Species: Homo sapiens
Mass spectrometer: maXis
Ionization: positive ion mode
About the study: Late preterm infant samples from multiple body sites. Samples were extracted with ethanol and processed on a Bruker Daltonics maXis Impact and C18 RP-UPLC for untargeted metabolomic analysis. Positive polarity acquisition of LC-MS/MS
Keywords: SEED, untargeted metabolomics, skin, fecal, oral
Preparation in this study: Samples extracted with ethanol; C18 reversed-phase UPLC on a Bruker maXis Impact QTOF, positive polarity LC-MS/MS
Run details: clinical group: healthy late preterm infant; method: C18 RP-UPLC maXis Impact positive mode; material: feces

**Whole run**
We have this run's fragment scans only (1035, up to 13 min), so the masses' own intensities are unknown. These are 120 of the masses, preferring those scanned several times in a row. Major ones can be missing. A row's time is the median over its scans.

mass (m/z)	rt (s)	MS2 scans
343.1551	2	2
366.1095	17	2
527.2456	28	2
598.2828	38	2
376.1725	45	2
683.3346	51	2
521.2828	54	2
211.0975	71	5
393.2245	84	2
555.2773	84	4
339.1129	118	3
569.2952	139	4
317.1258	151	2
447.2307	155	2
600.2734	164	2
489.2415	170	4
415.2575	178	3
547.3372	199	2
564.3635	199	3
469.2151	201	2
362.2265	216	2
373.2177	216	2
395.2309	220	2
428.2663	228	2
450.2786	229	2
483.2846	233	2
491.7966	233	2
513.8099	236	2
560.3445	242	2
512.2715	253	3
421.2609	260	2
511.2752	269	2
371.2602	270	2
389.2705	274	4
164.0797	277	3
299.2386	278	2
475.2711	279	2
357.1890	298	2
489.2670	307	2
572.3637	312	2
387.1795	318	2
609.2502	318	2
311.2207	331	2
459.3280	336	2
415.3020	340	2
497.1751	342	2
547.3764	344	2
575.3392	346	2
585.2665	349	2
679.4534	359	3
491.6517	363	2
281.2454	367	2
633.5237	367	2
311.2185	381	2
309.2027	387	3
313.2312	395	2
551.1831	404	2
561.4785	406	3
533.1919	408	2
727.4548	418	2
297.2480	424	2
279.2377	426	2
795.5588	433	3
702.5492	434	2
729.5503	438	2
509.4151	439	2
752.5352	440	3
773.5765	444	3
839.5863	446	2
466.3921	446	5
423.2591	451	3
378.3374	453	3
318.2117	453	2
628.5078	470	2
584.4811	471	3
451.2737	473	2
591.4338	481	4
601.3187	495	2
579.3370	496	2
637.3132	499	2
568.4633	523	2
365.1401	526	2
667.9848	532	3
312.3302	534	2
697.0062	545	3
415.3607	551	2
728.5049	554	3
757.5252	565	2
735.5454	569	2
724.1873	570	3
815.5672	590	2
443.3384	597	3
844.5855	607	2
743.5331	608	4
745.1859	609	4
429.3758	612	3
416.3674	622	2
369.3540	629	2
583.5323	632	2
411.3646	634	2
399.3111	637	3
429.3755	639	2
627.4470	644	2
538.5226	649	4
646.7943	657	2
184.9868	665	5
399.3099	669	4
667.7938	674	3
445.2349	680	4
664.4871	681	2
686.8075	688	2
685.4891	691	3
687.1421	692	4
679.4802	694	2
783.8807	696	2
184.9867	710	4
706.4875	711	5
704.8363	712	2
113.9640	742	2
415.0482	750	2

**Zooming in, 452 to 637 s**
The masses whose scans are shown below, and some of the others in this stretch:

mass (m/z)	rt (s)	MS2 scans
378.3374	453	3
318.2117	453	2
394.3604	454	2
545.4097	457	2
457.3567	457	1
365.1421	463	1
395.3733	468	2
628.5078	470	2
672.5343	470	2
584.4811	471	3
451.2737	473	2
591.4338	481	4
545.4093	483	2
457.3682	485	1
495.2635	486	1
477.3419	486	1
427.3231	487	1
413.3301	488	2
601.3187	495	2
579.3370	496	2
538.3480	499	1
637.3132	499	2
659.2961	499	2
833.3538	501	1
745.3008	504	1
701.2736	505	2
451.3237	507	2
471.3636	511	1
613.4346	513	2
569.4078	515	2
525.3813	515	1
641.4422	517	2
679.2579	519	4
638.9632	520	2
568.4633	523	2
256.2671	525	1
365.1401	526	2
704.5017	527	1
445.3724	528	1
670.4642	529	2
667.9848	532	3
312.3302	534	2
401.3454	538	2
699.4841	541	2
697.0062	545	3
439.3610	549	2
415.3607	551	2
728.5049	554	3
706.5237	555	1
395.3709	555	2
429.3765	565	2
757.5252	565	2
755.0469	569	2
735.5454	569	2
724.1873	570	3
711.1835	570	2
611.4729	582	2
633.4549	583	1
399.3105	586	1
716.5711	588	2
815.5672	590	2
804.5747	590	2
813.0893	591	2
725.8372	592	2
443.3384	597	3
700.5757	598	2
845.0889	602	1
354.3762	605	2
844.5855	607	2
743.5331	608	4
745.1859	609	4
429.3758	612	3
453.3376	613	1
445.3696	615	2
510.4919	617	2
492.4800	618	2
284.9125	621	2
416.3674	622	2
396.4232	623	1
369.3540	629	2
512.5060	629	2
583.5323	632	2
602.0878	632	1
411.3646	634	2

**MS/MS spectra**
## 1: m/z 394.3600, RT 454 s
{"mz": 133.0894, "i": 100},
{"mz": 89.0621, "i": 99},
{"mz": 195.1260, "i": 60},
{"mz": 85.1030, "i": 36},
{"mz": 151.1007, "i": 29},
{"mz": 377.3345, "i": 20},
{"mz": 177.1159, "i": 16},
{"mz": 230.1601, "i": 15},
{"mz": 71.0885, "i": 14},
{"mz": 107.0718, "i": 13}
Mass differences fit NH3 to 377.3345. Small ions: 85.1030 C6H13+.

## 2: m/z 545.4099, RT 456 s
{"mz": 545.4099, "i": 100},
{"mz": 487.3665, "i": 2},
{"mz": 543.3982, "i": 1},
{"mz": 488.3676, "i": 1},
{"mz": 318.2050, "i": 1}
Ion formula probably C28H58NaO8+. This ion alone may not settle the call.

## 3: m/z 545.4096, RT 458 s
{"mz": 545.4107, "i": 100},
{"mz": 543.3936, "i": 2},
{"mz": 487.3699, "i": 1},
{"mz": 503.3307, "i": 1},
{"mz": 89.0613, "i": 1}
Ion formula probably C28H58NaO8+. This ion alone may not settle the call.

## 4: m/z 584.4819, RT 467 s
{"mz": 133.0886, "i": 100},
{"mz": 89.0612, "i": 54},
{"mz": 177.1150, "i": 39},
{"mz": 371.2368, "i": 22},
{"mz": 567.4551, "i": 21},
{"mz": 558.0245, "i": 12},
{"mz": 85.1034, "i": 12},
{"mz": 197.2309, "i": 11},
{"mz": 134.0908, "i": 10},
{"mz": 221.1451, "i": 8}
Ion formula probably C30H66NO9+. This scan alone may not settle the call.
Peaks:
85.1034: C6H13+
89.0612: C4H9O2+
567.4551: C30H63O9+ (loss of NH3)

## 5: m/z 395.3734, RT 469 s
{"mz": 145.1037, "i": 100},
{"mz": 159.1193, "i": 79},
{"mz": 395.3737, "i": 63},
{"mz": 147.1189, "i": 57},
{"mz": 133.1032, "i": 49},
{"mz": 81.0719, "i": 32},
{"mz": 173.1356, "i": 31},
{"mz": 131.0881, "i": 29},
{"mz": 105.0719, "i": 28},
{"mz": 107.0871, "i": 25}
Ion formula probably C29H47+. This scan alone may not settle the call.
Peaks:
81.0719: C6H9+
105.0719: C8H9+
107.0871: C8H11+
133.1032: C10H13+
147.1189: C11H15+
159.1193: C12H15+

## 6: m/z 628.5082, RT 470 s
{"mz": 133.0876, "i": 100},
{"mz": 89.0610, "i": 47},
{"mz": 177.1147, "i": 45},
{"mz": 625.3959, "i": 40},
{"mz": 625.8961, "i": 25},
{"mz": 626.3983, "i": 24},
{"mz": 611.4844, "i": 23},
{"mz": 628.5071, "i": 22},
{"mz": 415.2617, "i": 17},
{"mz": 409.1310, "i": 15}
Ion formula probably C32H70NO10+. This scan alone may not settle the call.
Peaks:
89.0610: C4H9O2+
133.0876: C6H13O3+
628.5071: C32H70NO10+ precursor

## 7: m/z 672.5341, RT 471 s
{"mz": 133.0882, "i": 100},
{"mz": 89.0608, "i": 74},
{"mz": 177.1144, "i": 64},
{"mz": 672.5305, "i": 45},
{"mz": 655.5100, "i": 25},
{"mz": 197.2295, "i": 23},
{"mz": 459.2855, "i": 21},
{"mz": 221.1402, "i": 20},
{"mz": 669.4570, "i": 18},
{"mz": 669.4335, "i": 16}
Ion formula probably C34H74NO11+. This scan alone may not settle the call.
Peaks:
89.0608: C4H9O2+
133.0882: C6H13O3+
177.1144: C8H17O4+
197.2295: C14H29+
221.1402: C10H21O5+
459.2855: C20H43O11+
672.5305: C34H74NO11+ precursor
Possible structures for C34H70O11 [M+NH4]+ (probability):
CCCCCCCCCCCCCCOCCOCCOCCOCCOCCOCCOCCOCCOCCOCCO 0.15
something else 0.85

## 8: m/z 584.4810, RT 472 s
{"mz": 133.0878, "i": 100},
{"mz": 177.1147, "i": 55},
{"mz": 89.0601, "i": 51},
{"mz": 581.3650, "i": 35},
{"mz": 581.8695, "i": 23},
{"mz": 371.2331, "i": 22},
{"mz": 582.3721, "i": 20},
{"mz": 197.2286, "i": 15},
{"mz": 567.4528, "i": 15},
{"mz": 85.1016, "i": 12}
Ion formula probably C30H66NO9+. This scan alone may not settle the call.
Peaks:
85.1016: C6H13+
89.0601: C4H9O2+
133.0878: C6H13O3+
197.2286: C14H29+
371.2331: C16H35O9+
567.4528: C30H63O9+ (loss of NH3)

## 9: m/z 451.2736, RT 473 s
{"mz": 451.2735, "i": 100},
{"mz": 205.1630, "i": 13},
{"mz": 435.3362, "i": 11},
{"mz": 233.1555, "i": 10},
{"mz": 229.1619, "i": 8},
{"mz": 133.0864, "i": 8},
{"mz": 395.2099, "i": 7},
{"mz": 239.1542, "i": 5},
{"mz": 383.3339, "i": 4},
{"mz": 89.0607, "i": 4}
Ion formula probably C23H40NaO7+. This ion alone may not settle the call.
Peaks:
89.0607: C4H9O2+
133.0864: C6H13O3+
229.1619: C16H21O+
233.1555: C15H21O2+
395.2099: C19H32NaO7+ (loss of C4H8)
451.2735: C23H40NaO7+ precursor

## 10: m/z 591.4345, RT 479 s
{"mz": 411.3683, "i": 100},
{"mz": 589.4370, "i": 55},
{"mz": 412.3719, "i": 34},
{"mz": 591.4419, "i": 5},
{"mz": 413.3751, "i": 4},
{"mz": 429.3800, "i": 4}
Ion formula probably C35H59O7+. This scan alone may not settle the call.
Peaks:
411.3683: C29H47O+ (loss of C6H12O6)
Possible structures for C35H58O7 [M+H]+ (probability):
CCC(CCC(C)C1CCC2C3C(=O)C=C4CC(OC5OC(CO)C(O)C(O)C5O)CCC4(C)C3CCC12C)C(C)C 0.30
something else 0.70

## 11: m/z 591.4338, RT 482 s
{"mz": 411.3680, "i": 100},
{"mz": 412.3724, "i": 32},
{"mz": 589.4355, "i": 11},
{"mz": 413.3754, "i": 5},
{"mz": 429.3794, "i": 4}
Ion formula probably C35H59O7+. This scan alone may not settle the call.
Peaks:
411.3680: C29H47O+ (loss of C6H12O6)
429.3794: C29H49O2+ (loss of C6H10O5)
Possible structures for C35H58O7 [M+H]+ (probability):
CCC(CCC(C)C1CCC2C3C(=O)C=C4CC(OC5OC(CO)C(O)C(O)C5O)CCC4(C)C3CCC12C)C(C)C 0.18
something else 0.82

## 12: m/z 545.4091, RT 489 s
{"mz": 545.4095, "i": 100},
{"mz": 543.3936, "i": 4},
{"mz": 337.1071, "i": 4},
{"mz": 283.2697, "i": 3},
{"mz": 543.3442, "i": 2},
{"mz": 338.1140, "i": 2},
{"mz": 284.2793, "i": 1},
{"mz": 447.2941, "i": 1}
Ion formula probably C28H58NaO8+. This ion alone may not settle the call.

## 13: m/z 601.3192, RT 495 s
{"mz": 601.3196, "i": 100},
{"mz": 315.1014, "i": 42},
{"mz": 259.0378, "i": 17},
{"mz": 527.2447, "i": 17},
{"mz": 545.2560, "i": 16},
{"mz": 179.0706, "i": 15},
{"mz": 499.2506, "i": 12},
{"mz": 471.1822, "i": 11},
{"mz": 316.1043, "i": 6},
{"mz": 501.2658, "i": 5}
Likely formula C28H51O10P ([M+Na]+, ion C28H51NaO10P+). This scan alone may not settle the call.
Peaks:
471.1822: C20H33NaO9P+ (loss of C8H18O)
527.2447: C24H41NaO9P+ (loss of C4H10O)
545.2560: C24H43NaO10P+ (loss of C4H8)
601.3196: C28H51NaO10P+ precursor

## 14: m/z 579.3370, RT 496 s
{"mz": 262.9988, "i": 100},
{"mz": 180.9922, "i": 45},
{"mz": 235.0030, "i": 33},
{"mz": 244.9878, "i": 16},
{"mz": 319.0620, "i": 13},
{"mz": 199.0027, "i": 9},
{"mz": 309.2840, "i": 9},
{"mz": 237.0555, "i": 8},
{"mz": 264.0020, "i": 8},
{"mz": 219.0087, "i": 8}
Comes out with scan 13, and together they fit one molecule, C28H51O10P, as [M+Na]+ there and [M+H]+ here. The ion is then C28H52O10P+.

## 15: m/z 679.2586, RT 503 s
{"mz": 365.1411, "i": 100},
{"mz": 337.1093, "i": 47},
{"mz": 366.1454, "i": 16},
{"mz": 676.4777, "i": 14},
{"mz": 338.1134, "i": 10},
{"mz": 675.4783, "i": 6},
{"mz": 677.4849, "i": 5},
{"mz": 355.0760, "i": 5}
Formula candidates: C40H39O10+, score 0.22.

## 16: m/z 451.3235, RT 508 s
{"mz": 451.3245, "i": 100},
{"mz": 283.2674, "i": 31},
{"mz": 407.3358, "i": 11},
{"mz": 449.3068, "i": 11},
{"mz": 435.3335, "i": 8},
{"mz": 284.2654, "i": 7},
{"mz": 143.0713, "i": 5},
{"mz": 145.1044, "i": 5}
Ion formula probably C30H43O3+. This scan alone may not settle the call.
Peaks:
143.0713: C7H11O3+
283.2674: C18H35O2+ (loss of C12H8O)
407.3358: C29H43O+ (loss of CO2)
451.3245: C30H43O3+ precursor

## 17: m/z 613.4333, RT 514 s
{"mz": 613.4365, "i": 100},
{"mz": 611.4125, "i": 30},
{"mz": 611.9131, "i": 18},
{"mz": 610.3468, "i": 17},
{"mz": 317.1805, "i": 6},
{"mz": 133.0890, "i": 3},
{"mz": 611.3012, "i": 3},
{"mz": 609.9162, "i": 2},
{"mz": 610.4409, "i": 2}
Ion formula C32H62NaO9+; adduct and structure open. This ion alone may not settle the call.

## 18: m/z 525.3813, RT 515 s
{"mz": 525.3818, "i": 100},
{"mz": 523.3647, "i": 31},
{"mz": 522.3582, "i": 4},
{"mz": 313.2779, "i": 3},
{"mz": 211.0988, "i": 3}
Ion formula probably C28H54NaO7+. This scan alone may not settle the call.

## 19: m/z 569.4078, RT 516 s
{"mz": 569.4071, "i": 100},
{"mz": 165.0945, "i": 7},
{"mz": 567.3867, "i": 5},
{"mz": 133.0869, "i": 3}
Ion formula C30H58NaO8+; adduct and structure open. This ion alone may not settle the call.

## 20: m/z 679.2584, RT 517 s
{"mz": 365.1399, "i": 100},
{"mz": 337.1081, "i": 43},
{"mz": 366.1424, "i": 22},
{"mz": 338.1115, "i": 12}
Formula candidates: C40H39O10+, score 0.29.

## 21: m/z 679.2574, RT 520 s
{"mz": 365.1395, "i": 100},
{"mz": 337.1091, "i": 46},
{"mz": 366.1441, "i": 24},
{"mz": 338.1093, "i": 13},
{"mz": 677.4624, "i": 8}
Formula candidates: C31H44NaO15+, score 0.10.

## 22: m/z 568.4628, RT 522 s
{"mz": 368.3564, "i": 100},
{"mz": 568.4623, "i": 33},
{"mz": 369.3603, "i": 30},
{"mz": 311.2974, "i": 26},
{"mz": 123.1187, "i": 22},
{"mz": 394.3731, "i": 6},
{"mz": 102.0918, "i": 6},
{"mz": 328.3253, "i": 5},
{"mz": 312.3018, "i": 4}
Likely formula C33H61NO6 ([M+H]+, ion C33H62NO6+).
Peaks:
102.0918: C5H12NO+
123.1187: C9H15+
311.2974: C20H39O2+
328.3253: C20H42NO2+
368.3564: C23H46NO2+
394.3731: C25H48NO2+ (loss of C8H14O4)
568.4623: C33H62NO6+ precursor
Possible structures for C33H61NO6 [M+H]+ (probability):
CCCCCCCCCCCCCCCCCC(=O)OCCN1C(C)(C)CC(OC(=O)CCC(=O)O)CC1(C)C (in silico) 0.22
something else 0.78

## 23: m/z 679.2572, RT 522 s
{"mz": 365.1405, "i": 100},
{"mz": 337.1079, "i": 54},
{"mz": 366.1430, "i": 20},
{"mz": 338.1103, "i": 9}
Formula candidates: C40H39O10+, score 0.25.

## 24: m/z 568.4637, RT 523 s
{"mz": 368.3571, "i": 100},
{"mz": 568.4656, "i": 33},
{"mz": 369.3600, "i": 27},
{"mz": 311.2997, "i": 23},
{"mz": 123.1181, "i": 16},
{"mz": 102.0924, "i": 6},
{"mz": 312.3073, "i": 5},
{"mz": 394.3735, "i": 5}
Likely formula C33H61NO6 ([M+H]+, ion C33H62NO6+).
Peaks:
102.0924: C5H12NO+
123.1181: C9H15+
368.3571: C23H46NO2+
394.3735: C25H48NO2+ (loss of C8H14O4)
568.4656: C33H62NO6+ precursor
Possible structures for C33H61NO6 [M+H]+ (probability):
CCCCCCCCCCCCCCCCCC(=O)OCCN1C(C)(C)CC(OC(=O)CCC(=O)O)CC1(C)C (in silico) 0.22
something else 0.78

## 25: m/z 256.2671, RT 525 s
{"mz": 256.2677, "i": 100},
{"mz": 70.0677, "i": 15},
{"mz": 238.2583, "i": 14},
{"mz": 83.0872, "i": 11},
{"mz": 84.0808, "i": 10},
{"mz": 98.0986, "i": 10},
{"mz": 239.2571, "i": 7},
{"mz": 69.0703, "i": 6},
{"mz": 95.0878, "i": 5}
Likely formula C16H33NO ([M+H]+, ion C16H34NO+).
Peaks:
69.0703: C5H9+ (loss of C11H25NO)
83.0872: C6H11+ (loss of C10H23NO)
84.0808: C5H10N+ (loss of C11H24O)
95.0878: C7H11+
98.0986: C6H12N+ (loss of C10H22O)

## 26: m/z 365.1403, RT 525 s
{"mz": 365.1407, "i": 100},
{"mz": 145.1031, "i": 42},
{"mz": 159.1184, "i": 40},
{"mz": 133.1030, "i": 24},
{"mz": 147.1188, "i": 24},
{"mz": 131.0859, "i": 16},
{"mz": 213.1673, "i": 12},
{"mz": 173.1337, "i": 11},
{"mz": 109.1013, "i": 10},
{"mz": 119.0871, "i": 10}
Ion formula probably C22H21O5+.
Peaks:
109.1013: C8H13+
119.0871: C9H11+
131.0859: C10H11+
133.1030: C10H13+
145.1031: C11H13+
147.1188: C11H15+
159.1184: C12H15+
365.1407: C22H21O5+ precursor

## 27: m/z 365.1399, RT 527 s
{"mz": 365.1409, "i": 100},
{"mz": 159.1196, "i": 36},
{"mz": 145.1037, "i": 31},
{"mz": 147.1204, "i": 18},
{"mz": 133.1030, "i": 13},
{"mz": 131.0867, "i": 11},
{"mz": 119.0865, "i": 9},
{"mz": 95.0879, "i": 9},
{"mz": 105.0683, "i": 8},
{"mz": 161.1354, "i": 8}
Ion formula probably C20H22NaO5+. This scan alone may not settle the call.

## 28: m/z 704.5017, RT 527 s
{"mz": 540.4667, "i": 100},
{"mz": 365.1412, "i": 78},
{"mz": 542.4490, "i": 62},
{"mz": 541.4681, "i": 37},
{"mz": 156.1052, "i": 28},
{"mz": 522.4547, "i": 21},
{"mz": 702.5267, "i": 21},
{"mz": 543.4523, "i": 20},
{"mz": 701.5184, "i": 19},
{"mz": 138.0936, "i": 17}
Mass differences fit C6H10O5 to 542.4490. Small ions: 138.0936 C8H12NO+.

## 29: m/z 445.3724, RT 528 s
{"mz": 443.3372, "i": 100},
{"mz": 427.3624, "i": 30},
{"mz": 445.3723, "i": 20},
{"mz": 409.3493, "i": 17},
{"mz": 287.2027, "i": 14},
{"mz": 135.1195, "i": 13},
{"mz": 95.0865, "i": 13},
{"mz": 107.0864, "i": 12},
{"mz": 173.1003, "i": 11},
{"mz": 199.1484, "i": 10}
Ion formula probably C29H49O3+. This scan alone may not settle the call.

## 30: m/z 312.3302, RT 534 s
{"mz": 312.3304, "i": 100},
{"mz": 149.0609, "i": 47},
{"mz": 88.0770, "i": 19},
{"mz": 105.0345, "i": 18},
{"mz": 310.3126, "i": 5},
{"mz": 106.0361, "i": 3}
Ion formula C20H42NO+; adduct and structure open. This scan alone may not settle the call.

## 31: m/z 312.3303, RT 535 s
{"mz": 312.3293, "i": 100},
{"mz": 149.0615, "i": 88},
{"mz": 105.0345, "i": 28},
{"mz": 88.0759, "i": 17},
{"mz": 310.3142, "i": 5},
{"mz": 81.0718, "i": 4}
Ion formula C20H42NO+; adduct and structure open. This scan alone may not settle the call.

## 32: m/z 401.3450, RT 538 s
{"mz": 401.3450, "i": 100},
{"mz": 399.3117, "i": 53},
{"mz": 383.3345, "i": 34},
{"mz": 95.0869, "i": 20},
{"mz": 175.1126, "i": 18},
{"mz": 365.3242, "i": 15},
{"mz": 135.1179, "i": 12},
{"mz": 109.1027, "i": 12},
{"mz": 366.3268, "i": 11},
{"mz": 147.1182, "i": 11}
Ion formula C27H45O2+; adduct and structure open. This scan alone may not settle the call.
Peaks:
95.0869: C7H11+
109.1027: C8H13+
135.1179: C10H15+
147.1182: C11H15+
175.1126: C12H15O+
365.3242: C27H41+ (loss of 2 H2O)
383.3345: C27H43O+ (loss of H2O)
401.3450: C27H45O2+ precursor

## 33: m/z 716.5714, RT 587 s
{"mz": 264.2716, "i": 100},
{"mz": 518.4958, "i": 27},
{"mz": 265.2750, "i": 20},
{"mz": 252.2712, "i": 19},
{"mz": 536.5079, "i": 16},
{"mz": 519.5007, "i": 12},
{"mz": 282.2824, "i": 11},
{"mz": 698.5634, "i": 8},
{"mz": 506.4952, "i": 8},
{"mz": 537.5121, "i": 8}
Likely formula C40H77NO9 ([M+H]+, ion C40H78NO9+). Class: Sphingolipids.
Peaks:
252.2712: C17H34N+
264.2716: C18H34N+
282.2824: C18H36NO+
506.4952: C33H64NO2+
518.4958: C34H64NO2+ (loss of C6H14O7)
536.5079: C34H66NO3+ (loss of C6H12O6)
698.5634: C40H76NO8+ (loss of H2O)

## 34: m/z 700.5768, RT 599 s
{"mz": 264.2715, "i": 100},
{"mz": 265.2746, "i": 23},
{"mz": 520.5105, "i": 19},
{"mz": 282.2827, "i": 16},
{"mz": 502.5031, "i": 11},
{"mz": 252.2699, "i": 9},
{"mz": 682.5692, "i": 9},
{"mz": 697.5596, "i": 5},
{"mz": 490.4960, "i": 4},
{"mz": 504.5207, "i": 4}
HexCer 18:1;O2/16:0, C40H77NO8, [M+H]+; hexosylceramide by its class-specific fragments.
Peaks:
252.2699: C17H34N+
264.2715: C18H34N+
282.2827: C18H36NO+
490.4960: C33H64NO+
502.5031: C34H64NO+ (loss of C6H14O7)
504.5207: C34H66NO+ (loss of C6H12O7)
520.5105: C34H66NO2+ (loss of C6H12O6)
682.5692: C40H76NO7+ (loss of H2O)

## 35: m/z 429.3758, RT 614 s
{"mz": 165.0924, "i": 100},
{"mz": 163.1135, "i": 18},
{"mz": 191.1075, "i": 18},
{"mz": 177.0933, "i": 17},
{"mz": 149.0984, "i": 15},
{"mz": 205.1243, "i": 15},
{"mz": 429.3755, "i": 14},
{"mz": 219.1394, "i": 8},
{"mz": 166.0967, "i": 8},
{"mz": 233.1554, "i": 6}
Ion formula C29H49O2+; adduct and structure open. Class: Prenol lipids.
Peaks:
149.0984: C10H13O+
163.1135: C11H15O+
165.0924: C10H13O2+
177.0933: C11H13O2+
191.1075: C12H15O2+
205.1243: C13H17O2+
219.1394: C14H19O2+
233.1554: C15H21O2+ (loss of C14H28)
429.3755: C29H49O2+ precursor

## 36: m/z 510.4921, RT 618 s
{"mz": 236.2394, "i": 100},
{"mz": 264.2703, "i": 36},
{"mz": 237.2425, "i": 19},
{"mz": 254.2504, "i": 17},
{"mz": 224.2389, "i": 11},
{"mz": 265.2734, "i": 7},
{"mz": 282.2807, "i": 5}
Fragments are those of a ceramide. Mass fits Cer 32:1;O2, C32H63NO3, as [M+H]+.
Peaks:
224.2389: C15H30N+
236.2394: C16H30N+
254.2504: C16H32NO+
264.2703: C18H34N+
282.2807: C18H36NO+

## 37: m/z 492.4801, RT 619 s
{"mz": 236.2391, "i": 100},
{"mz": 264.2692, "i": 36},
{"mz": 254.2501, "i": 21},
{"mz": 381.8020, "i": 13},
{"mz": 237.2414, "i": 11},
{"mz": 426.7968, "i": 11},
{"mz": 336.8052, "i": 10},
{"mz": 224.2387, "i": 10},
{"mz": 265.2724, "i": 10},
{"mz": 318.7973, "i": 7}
Appears at about the same time as scan 36, and the two masses fit one molecule, C32H63NO3, as [M+H]+ there and [M+H-H2O]+ here. Cer 32:1;O2, C32H63NO3, [M+H-H2O]+; ceramide by its class-specific fragments.
Peaks:
224.2387: C15H30N+
236.2391: C16H30N+
254.2501: C16H32NO+
264.2692: C18H34N+

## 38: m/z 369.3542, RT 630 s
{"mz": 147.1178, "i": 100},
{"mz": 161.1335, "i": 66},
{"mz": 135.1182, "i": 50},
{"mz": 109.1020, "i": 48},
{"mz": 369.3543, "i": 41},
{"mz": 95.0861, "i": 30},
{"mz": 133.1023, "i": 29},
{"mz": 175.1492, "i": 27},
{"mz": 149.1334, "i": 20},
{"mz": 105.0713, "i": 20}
Ion formula C27H45+; adduct and structure open. Class: Steroids and steroid derivatives.
Peaks:
95.0861: C7H11+
105.0713: C8H9+
109.1020: C8H13+
133.1023: C10H13+
135.1182: C10H15+
147.1178: C11H15+
149.1334: C11H17+
161.1335: C12H17+
175.1492: C13H19+ (loss of C14H26)
369.3543: C27H45+ precursor

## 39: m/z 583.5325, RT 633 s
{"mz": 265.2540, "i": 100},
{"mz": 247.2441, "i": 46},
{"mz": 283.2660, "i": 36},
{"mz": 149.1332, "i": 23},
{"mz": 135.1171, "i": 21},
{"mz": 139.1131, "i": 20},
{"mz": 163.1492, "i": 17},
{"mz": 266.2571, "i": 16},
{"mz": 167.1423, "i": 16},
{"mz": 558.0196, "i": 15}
Likely formula C36H70O5 ([M+H]+, ion C36H71O5+).
Peaks:
135.1171: C10H15+
139.1131: C9H15O+
149.1332: C11H17+
163.1492: C12H19+
167.1423: C11H19O+
247.2441: C18H31+
265.2540: C18H33O+
283.2660: C18H35O2+
Possible structures for C36H70O5 [M+H]+ (probability):
12-(12-hydroxyoctadecanoyloxy)octadecanoic acid, CCCCCCC(O)CCCCCCCCCCC(=O)OC(CCCCCC)CCCCCCCCCCC(=O)O 0.15
12-(7-hydroxyoctadecanoyloxy)octadecanoic acid, CCCCCCCCCCCC(O)CCCCCC(=O)OC(CCCCCC)CCCCCCCCCCC(=O)O 0.08
8-hydroxyoctadecanoyl 8-hydroxyoctadecanoate, CCCCCCCCCCC(O)CCCCCCC(=O)OC(=O)CCCCCCC(O)CCCCCCCCCC 0.05
something else 0.72

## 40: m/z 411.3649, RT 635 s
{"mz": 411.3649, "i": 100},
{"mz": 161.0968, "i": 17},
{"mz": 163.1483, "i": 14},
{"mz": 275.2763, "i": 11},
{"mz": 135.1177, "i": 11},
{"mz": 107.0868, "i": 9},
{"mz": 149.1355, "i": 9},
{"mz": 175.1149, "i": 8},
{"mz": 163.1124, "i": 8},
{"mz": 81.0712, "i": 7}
Ion formula C29H47O+; adduct and structure open. Class: Steroids and steroid derivatives.
Peaks:
81.0712: C6H9+
107.0868: C8H11+
135.1177: C10H15+
161.0968: C11H13O+
163.1124: C11H15O+
163.1483: C12H19+
275.2763: C20H35+ (loss of C9H12O)
411.3649: C29H47O+ precursor
Possible structures for C29H46O [M+H]+ (probability):
Stigmasta-4,6-dien-3-one, CCC(CCC(C)C1CCC2C3C=CC4=CC(=O)CCC4(C)C3CCC12C)C(C)C 0.27
Stigmasta-3,5-dien-7-one, CCC(CCC(C)C1CCC2C3C(=O)C=C4C=CCCC4(C)C3CCC12C)C(C)C 0.08
2,4-Methylene cholesterol, C=C1CC2(C)C(=CCC3C2CCC2(C)C(C(C)CCCC(C)C)CCC32)C(=C)C1O 0.03
something else 0.62

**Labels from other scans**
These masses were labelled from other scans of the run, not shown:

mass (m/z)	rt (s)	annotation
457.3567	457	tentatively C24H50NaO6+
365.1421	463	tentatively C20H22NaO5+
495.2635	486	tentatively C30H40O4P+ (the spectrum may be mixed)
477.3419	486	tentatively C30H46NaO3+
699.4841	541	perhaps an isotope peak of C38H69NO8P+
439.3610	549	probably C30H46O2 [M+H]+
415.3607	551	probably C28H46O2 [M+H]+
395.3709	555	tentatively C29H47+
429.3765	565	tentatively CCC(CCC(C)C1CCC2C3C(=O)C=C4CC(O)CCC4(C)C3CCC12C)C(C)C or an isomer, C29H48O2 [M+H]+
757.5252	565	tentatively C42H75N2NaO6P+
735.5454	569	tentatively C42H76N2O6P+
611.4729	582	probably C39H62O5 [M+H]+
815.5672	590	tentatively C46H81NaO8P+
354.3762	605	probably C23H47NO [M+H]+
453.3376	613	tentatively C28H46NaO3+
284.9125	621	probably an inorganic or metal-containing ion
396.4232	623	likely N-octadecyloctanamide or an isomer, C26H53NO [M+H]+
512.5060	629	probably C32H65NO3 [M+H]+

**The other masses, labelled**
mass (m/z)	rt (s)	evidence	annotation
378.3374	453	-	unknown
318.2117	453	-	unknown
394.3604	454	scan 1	unknown
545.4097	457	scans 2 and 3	tentatively C28H58NaO8+
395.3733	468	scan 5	tentatively C29H47+
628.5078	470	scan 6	tentatively C32H70NO10+, in a PEG-type series, so probably a contaminant
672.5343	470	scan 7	tentatively C34H74NO11+, in a PEG-type series, so probably a contaminant
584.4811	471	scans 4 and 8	tentatively C30H66NO9+, in a PEG-type series, so probably a contaminant
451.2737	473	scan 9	tentatively C23H40NaO7+
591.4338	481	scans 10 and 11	tentatively C35H59O7+
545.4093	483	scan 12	tentatively C28H58NaO8+
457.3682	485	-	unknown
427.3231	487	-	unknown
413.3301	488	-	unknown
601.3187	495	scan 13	probably C28H51O10P [M+Na]+
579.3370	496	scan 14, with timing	probably [M+H]+ of the molecule that gives 601.3187 (C28H51O10P)
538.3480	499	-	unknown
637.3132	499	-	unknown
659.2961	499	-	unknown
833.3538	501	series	likely a PEG-type polymer or detergent, one of a series with steps of C2H4O
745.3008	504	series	likely a PEG-type polymer or detergent, one of a series with steps of C2H4O
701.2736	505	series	likely a PEG-type polymer or detergent, one of a series with steps of C2H4O
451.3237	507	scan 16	tentatively C30H43O3+
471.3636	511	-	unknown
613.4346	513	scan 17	probably C32H62NaO9+
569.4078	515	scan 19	probably C30H58NaO8+
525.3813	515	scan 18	tentatively C28H54NaO7+
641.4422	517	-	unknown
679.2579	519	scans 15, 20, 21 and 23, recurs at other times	unknown (perhaps background, or a peak's tail)
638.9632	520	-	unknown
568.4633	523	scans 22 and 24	probably C33H61NO6 [M+H]+
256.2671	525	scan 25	probably C16H33NO [M+H]+
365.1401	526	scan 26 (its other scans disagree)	tentatively C22H21O5+
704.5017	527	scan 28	unknown
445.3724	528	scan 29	tentatively C29H49O3+
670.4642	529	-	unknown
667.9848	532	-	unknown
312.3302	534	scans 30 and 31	probably C20H42NO+
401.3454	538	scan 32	probably C27H45O2+
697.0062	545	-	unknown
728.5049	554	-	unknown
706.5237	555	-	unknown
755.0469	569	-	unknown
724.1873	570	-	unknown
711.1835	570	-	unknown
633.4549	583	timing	probably [M+Na]+ of the molecule that gives 611.4729 (C39H62O5)
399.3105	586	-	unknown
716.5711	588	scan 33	probably C40H77NO9 [M+H]+
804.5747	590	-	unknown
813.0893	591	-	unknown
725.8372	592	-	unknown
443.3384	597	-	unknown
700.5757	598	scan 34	HexCer 18:1;O2/16:0, C40H77NO8 [M+H]+
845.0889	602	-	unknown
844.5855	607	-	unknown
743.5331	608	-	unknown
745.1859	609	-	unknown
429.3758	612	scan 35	C29H49O2+
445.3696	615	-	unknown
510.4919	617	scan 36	Cer 32:1;O2, C32H63NO3 [M+H]+
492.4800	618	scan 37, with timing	probably [M+H-H2O]+ of the molecule that gives 510.4919 (Cer 32:1;O2)
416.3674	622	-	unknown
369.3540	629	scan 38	C27H45+
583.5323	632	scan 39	probably C36H70O5 [M+H]+
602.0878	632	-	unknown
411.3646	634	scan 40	C29H47O+

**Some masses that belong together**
- At 495 s, 2 masses probably come from one molecule, C28H51O10P: 601.3187 [M+Na]+ and 579.3370 [M+H]+.
- At 582 s, 2 masses probably come from one molecule, C39H62O5: 611.4729 [M+H]+ and 633.4549 [M+Na]+.
- At 617 s, 2 masses probably come from one molecule, Cer 32:1;O2 (C32H63NO3): 510.4919 [M+H]+ and 492.4800 [M+H-H2O]+.